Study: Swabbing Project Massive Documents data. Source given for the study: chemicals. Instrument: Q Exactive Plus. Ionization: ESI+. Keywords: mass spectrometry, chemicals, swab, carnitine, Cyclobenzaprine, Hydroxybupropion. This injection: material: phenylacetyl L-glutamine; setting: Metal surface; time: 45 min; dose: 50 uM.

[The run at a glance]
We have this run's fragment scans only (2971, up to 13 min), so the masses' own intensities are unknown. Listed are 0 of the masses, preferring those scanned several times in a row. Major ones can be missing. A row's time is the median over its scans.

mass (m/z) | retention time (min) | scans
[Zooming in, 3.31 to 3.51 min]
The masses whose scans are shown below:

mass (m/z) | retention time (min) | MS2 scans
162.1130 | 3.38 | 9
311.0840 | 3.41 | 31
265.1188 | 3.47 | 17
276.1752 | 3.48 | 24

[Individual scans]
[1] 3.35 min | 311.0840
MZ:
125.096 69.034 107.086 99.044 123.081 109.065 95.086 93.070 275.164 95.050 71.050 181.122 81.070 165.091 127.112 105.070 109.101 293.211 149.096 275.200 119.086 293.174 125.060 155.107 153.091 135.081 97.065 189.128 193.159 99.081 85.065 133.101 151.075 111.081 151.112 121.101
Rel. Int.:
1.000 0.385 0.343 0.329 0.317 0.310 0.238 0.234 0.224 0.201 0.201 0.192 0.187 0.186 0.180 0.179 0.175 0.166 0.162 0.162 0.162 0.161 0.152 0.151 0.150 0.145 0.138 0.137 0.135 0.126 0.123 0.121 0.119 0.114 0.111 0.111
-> Low-mass fragments fit 119.086 C9H11+, 109.101 C8H13+, 107.086 C8H11+, 105.070 C8H9+, 95.086 C7H11+, 93.070 C7H9+, 81.070 C6H9+, 71.050 C4H7O+, 69.034 C4H5O+. Candidate ion formulas, none certain: C18H16O3P+, score 0.40; C19H16ClO2+, score 0.38.

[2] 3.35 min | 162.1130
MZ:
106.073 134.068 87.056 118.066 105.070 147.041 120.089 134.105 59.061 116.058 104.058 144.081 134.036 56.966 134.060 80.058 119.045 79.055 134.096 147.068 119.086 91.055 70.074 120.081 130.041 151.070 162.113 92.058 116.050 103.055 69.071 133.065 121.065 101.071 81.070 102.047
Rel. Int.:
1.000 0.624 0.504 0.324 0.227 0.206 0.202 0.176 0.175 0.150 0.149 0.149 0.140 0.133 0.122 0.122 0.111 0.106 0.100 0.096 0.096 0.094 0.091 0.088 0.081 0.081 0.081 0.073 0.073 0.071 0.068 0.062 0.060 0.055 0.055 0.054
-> Ion formula C7H16NO3+; adduct and structure open. A better scan would help confirm this. Some main peaks are unassigned, so the spectrum may be mixed.

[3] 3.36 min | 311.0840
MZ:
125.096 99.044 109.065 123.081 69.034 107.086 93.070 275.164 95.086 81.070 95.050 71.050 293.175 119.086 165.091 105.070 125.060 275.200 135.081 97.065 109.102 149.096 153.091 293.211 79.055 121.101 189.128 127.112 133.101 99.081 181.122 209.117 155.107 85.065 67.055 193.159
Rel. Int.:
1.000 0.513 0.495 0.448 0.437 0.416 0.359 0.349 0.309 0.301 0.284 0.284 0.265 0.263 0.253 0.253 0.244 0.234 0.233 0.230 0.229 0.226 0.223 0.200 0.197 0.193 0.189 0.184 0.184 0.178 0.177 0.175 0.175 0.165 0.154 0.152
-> Low-mass fragments fit 119.086 C9H11+, 109.102 C8H13+, 107.086 C8H11+, 105.070 C8H9+, 95.086 C7H11+, 93.070 C7H9+, 81.070 C6H9+, 79.055 C6H7+, 71.050 C4H7O+, 69.034 C4H5O+, 67.055 C5H7+. Candidate ion formulas, none certain: C19H16ClO2+, score 0.37; C18H16O3P+, score 0.33.

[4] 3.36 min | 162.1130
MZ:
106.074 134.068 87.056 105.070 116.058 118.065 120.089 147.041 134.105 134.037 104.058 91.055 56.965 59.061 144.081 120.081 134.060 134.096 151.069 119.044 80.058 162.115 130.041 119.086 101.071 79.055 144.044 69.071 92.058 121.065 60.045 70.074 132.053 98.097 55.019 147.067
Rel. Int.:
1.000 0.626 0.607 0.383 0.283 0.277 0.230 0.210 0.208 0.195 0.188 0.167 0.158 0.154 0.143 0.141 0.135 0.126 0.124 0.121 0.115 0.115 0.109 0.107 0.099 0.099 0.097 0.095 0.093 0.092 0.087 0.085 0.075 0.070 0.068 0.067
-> Ion formula C7H16NO3+; adduct and structure open. A better scan would help confirm this. Some main peaks are unassigned, so the spectrum may be mixed.

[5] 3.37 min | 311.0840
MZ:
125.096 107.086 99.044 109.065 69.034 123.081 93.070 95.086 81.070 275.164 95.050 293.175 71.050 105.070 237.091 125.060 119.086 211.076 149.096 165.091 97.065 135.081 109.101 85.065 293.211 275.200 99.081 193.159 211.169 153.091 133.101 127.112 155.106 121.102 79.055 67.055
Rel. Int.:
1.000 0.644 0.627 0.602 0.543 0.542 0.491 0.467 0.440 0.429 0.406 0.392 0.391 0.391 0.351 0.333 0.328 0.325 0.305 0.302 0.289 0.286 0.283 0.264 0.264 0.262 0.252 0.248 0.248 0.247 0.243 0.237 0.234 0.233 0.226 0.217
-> Low-mass fragments fit 119.086 C9H11+, 109.101 C8H13+, 107.086 C8H11+, 105.070 C8H9+, 95.086 C7H11+, 93.070 C7H9+, 85.065 C5H9O+, 81.070 C6H9+, 79.055 C6H7+, 71.050 C4H7O+, 69.034 C4H5O+, 67.055 C5H7+. Candidate ion formulas, none certain: C18H16O3P+, score 0.39; C19H16ClO2+, score 0.38.

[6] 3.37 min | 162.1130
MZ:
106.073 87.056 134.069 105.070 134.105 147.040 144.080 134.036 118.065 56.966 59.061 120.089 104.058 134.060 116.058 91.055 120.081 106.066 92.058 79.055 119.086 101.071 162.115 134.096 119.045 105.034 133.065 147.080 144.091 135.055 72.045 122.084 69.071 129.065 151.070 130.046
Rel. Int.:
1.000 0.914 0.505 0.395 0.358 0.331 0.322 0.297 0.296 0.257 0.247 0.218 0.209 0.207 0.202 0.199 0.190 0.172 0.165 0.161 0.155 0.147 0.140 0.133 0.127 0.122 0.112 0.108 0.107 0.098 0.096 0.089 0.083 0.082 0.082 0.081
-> Ion formula C7H16NO3+; adduct and structure open. Some main peaks are unassigned, so the spectrum may be mixed.

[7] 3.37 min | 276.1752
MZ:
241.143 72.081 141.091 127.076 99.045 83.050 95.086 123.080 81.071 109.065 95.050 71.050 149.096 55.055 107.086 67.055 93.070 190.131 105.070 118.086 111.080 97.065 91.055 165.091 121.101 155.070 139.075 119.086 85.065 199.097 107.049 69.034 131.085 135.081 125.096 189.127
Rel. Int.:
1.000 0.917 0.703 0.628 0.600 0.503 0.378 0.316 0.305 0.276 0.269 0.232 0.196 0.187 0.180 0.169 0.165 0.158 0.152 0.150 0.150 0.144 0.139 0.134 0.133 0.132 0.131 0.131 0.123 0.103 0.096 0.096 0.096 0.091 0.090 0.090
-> Best ion formula, uncertain: C20H22N+. This spectrum alone may not be enough to confirm it. Some main peaks are unassigned, so the spectrum may be mixed.

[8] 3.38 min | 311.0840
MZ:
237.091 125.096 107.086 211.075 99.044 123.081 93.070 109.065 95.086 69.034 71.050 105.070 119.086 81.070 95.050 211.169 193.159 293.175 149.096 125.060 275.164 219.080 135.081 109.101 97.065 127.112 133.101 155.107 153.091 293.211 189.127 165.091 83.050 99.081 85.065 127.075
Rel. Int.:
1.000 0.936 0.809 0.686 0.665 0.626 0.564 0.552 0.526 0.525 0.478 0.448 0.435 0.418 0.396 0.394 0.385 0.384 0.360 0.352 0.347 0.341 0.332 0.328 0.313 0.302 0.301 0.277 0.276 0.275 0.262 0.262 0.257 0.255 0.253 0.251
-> Low-mass fragments fit 119.086 C9H11+, 109.101 C8H13+, 107.086 C8H11+, 105.070 C8H9+, 95.086 C7H11+, 93.070 C7H9+, 81.070 C6H9+, 71.050 C4H7O+, 69.034 C4H5O+. Candidate ion formulas, none certain: C18H16O3P+, score 0.41; C19H16ClO2+, score 0.40.

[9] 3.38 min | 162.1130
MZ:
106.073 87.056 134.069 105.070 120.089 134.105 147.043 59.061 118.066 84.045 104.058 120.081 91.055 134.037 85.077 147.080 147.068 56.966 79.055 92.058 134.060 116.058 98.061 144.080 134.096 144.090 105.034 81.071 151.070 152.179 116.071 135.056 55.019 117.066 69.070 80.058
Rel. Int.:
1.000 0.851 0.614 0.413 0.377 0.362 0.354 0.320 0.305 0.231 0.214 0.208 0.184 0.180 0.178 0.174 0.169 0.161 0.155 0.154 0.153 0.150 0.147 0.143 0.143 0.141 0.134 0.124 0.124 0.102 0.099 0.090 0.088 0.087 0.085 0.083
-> Ion formula C7H16NO3+; adduct and structure open. A better scan would help confirm this. Some main peaks are unassigned, so the spectrum may be mixed.

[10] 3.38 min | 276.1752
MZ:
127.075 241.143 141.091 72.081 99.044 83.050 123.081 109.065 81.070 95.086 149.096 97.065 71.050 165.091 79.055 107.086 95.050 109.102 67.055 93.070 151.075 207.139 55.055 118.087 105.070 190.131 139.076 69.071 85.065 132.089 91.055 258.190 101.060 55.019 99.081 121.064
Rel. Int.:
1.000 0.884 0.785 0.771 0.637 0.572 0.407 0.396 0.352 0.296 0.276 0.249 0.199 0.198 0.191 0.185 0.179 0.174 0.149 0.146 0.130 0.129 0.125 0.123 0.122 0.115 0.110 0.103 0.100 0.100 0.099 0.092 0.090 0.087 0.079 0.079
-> Best ion formula, uncertain: C20H22N+. This spectrum alone may not be enough to confirm it. Some main peaks are unassigned, so the spectrum may be mixed.

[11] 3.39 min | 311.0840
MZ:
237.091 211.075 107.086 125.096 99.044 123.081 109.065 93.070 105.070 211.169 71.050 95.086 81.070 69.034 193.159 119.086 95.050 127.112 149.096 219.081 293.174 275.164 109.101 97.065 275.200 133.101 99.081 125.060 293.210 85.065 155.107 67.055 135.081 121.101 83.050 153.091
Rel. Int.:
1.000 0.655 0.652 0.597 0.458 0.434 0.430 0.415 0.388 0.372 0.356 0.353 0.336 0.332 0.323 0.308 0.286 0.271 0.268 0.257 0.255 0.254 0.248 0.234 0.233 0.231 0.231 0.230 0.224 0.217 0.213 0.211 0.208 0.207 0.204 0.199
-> Low-mass fragments fit 119.086 C9H11+, 109.101 C8H13+, 107.086 C8H11+, 105.070 C8H9+, 95.086 C7H11+, 93.070 C7H9+, 81.070 C6H9+, 71.050 C4H7O+, 69.034 C4H5O+, 67.055 C5H7+. Candidate ion formulas, none certain: C18H16O3P+, score 0.48; C19H16ClO2+, score 0.42.

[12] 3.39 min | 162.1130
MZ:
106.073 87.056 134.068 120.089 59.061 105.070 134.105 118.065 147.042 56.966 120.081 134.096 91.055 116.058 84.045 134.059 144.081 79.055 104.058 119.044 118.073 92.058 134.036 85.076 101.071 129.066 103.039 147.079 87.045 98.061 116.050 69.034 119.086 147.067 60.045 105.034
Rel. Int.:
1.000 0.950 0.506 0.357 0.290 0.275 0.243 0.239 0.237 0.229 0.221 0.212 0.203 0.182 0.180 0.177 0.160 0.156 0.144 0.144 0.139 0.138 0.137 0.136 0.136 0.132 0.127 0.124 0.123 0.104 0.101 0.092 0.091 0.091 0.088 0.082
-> Best ion formula, uncertain: C7H16NO3+. Some main peaks are unassigned, so the spectrum may be mixed.

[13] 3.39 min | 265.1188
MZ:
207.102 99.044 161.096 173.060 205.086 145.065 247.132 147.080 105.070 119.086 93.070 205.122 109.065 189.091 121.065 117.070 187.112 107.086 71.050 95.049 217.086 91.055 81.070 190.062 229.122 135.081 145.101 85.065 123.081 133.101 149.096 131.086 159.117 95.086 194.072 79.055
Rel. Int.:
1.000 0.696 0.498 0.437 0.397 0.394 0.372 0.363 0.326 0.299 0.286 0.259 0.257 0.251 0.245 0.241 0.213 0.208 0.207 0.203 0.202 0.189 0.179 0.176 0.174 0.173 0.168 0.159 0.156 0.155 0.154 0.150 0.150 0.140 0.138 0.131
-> [M+H]+ of C13H16N2O4, probably Phenylacetylglutamine, NC(=O)CCC(NC(=O)Cc1ccccc1)C(=O)O. A better scan would help confirm this.
Peak formulas, by exact mass:
207.102 C12H15O3+ (CH2N2O lost)
205.086 C12H13O3+ (CH4N2O lost)
190.062 C11H10O3+•
189.091 C12H13O2+ (CH4N2O2 lost)
173.060 C11H9O2+ (C2H8N2O2 lost)
161.096 C11H13O+ (C2H4N2O3 lost)
159.117 C12H15+ (CH2N2O4 lost)
149.096 C10H13O+ (C3H4N2O3 lost)
147.080 C10H11O+ (C3H6N2O3 lost)
145.101 C11H13+ (C2H4N2O4 lost)
145.065 C10H9O+ (C3H8N2O3 lost)
135.081 C9H11O+ (C4H6N2O3 lost)
133.101 C10H13+ (C3H4N2O4 lost)
131.086 C10H11+ (C3H6N2O4 lost)
123.081 C8H11O+ (C5H6N2O3 lost)
121.065 C8H9O+ (C5H8N2O3 lost)
119.086 C9H11+ (C4H6N2O4 lost)
117.070 C9H9+ (C4H8N2O4 lost)
109.065 C7H9O+ (C6H8N2O3 lost)
107.086 C8H11+ (C5H6N2O4 lost)
105.070 C8H9+ (C5H8N2O4 lost)
99.044 C5H7O2+ (C8H10N2O2 lost)
95.086 C7H11+ (C6H6N2O4 lost)
95.049 C6H7O+ (C7H10N2O3 lost)
93.070 C7H9+ (C6H8N2O4 lost)
91.055 C7H7+ benzyl/tropylium
85.065 C5H9O+ (C8H8N2O3 lost)
81.070 C6H9+ (C7H8N2O4 lost)
79.055 C6H7+ (C7H10N2O4 lost)
71.050 C4H7O+ (C9H10N2O3 lost)
Possible structures for C13H16N2O4 [M+H]+ (probability):
Phenylacetylglutamine, NC(=O)CCC(NC(=O)Cc1ccccc1)C(=O)O (0.75)
something else (0.25)

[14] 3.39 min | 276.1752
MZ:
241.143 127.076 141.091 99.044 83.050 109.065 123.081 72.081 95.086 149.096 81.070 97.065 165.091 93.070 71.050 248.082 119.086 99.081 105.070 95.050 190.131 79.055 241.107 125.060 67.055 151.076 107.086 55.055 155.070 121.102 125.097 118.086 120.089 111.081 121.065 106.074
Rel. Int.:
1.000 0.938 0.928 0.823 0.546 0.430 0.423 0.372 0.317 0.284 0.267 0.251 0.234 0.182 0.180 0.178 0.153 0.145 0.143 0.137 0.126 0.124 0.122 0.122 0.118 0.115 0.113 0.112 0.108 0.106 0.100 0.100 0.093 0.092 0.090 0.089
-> Best ion formula, uncertain: C20H22N+. This spectrum alone may not be enough to confirm it. Some main peaks are unassigned, so the spectrum may be mixed.

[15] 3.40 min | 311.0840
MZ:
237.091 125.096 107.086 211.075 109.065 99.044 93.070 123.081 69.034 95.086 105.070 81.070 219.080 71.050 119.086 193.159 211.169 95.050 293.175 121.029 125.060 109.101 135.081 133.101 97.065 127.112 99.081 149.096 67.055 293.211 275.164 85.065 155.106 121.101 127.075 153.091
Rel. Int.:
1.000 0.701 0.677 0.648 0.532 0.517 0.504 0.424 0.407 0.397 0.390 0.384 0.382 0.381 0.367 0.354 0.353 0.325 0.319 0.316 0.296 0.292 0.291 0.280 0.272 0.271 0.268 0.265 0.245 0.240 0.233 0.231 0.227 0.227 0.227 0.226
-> Low-mass fragments fit 119.086 C9H11+, 109.101 C8H13+, 107.086 C8H11+, 105.070 C8H9+, 95.086 C7H11+, 93.070 C7H9+, 81.070 C6H9+, 71.050 C4H7O+, 69.034 C4H5O+, 67.055 C5H7+. Candidate ion formulas, none certain: C18H16O3P+, score 0.41; C19H16ClO2+, score 0.40.

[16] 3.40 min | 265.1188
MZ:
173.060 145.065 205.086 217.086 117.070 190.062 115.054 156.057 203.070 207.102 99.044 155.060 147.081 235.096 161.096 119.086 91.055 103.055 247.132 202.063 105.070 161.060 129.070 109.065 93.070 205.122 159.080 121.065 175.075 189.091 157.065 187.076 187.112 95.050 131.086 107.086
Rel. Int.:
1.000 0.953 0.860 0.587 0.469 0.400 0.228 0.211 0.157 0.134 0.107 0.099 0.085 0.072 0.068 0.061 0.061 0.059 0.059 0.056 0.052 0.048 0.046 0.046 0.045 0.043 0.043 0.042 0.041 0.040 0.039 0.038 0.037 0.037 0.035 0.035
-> C13H17N2O4+; most likely C13H16N2O4 as [M+H]+. No structure assigned.
Peak formulas, by exact mass:
207.102 C12H15O3+ (CH2N2O lost)
205.086 C12H13O3+ (CH4N2O lost)
203.070 C12H11O3+ (CH6N2O lost)
190.062 C11H10O3+•
189.091 C12H13O2+ (CH4N2O2 lost)
175.075 C11H11O2+ (C2H6N2O2 lost)
173.060 C11H9O2+ (C2H8N2O2 lost)
161.096 C11H13O+ (C2H4N2O3 lost)
161.060 C10H9O2+ (C3H8N2O2 lost)
159.080 C11H11O+ (C2H6N2O3 lost)
156.057 C11H8O+•
155.060 C10H7N2+
147.081 C10H11O+ (C3H6N2O3 lost)
145.065 C10H9O+ (C3H8N2O3 lost)
129.070 C10H9+ (C3H8N2O4 lost)
121.065 C8H9O+ (C5H8N2O3 lost)
119.086 C9H11+ (C4H6N2O4 lost)
117.070 C9H9+ (C4H8N2O4 lost)
115.054 C9H7+ (C4H10N2O4 lost)
109.065 C7H9O+ (C6H8N2O3 lost)
105.070 C8H9+ (C5H8N2O4 lost)
103.055 C8H7+ (C5H10N2O4 lost)
99.044 C5H7O2+ (C8H10N2O2 lost)
93.070 C7H9+ (C6H8N2O4 lost)
91.055 C7H7+ (C6H10N2O4 lost)

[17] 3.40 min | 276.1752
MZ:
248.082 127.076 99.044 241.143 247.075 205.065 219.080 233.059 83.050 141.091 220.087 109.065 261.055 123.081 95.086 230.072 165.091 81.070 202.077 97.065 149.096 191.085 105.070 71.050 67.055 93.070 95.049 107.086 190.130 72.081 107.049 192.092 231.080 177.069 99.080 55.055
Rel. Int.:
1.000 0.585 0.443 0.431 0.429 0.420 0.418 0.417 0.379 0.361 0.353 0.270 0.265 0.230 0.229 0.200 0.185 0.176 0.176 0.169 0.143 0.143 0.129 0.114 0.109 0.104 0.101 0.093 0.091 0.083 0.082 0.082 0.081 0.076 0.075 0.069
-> Low-mass fragments fit 105.070 C8H9+, 95.086 C7H11+, 93.070 C7H9+, 81.070 C6H9+, 72.081 C4H10N+, 71.050 C4H7O+, 67.055 C5H7+, 55.055 C4H7+.

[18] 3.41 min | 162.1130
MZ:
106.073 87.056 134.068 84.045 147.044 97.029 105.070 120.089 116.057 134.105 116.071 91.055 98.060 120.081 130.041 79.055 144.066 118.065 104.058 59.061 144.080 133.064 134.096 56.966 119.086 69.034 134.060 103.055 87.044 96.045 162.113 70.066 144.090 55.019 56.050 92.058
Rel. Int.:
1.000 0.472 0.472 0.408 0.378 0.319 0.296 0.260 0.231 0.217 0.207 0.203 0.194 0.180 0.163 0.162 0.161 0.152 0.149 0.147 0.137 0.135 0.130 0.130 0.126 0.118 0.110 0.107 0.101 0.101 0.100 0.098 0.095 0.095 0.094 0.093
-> Best ion formula, uncertain: C7H16NO3+. Some main peaks are unassigned, so the spectrum may be mixed.

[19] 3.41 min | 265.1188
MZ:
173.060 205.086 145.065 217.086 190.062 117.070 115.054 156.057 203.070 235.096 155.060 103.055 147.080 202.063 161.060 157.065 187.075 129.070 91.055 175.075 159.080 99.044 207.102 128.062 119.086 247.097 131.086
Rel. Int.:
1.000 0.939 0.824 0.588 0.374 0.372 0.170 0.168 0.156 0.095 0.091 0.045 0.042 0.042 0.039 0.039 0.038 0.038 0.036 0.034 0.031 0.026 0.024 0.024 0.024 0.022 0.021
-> C13H17N2O4+; most likely C13H16N2O4 as [M+H]+. No structure assigned.
Peak formulas, by exact mass:
205.086 C12H13O3+ (CH4N2O lost)
203.070 C12H11O3+ (CH6N2O lost)
190.062 C11H10O3+•
173.060 C11H9O2+ (C2H8N2O2 lost)
156.057 C11H8O+•
155.060 C10H7N2+
147.080 C10H11O+ (C3H6N2O3 lost)
145.065 C10H9O+ (C3H8N2O3 lost)
117.070 C9H9+ (C4H8N2O4 lost)
115.054 C9H7+ (C4H10N2O4 lost)
103.055 C8H7+ (C5H10N2O4 lost)

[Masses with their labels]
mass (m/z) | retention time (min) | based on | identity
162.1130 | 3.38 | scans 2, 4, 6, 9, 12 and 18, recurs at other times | probably C7H16NO3+ (the spectrum may be mixed) (perhaps background, or a peak's tail)
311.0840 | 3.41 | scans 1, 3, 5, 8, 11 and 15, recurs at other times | not assigned (perhaps background, or a peak's tail)
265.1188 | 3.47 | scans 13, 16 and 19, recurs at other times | likely Phenylacetylglutamine, C13H16N2O4 [M+H]+ (perhaps background, or a peak's tail)
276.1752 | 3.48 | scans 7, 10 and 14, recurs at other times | tentatively C20H22N+ (the spectrum may be mixed) (perhaps background, or a peak's tail)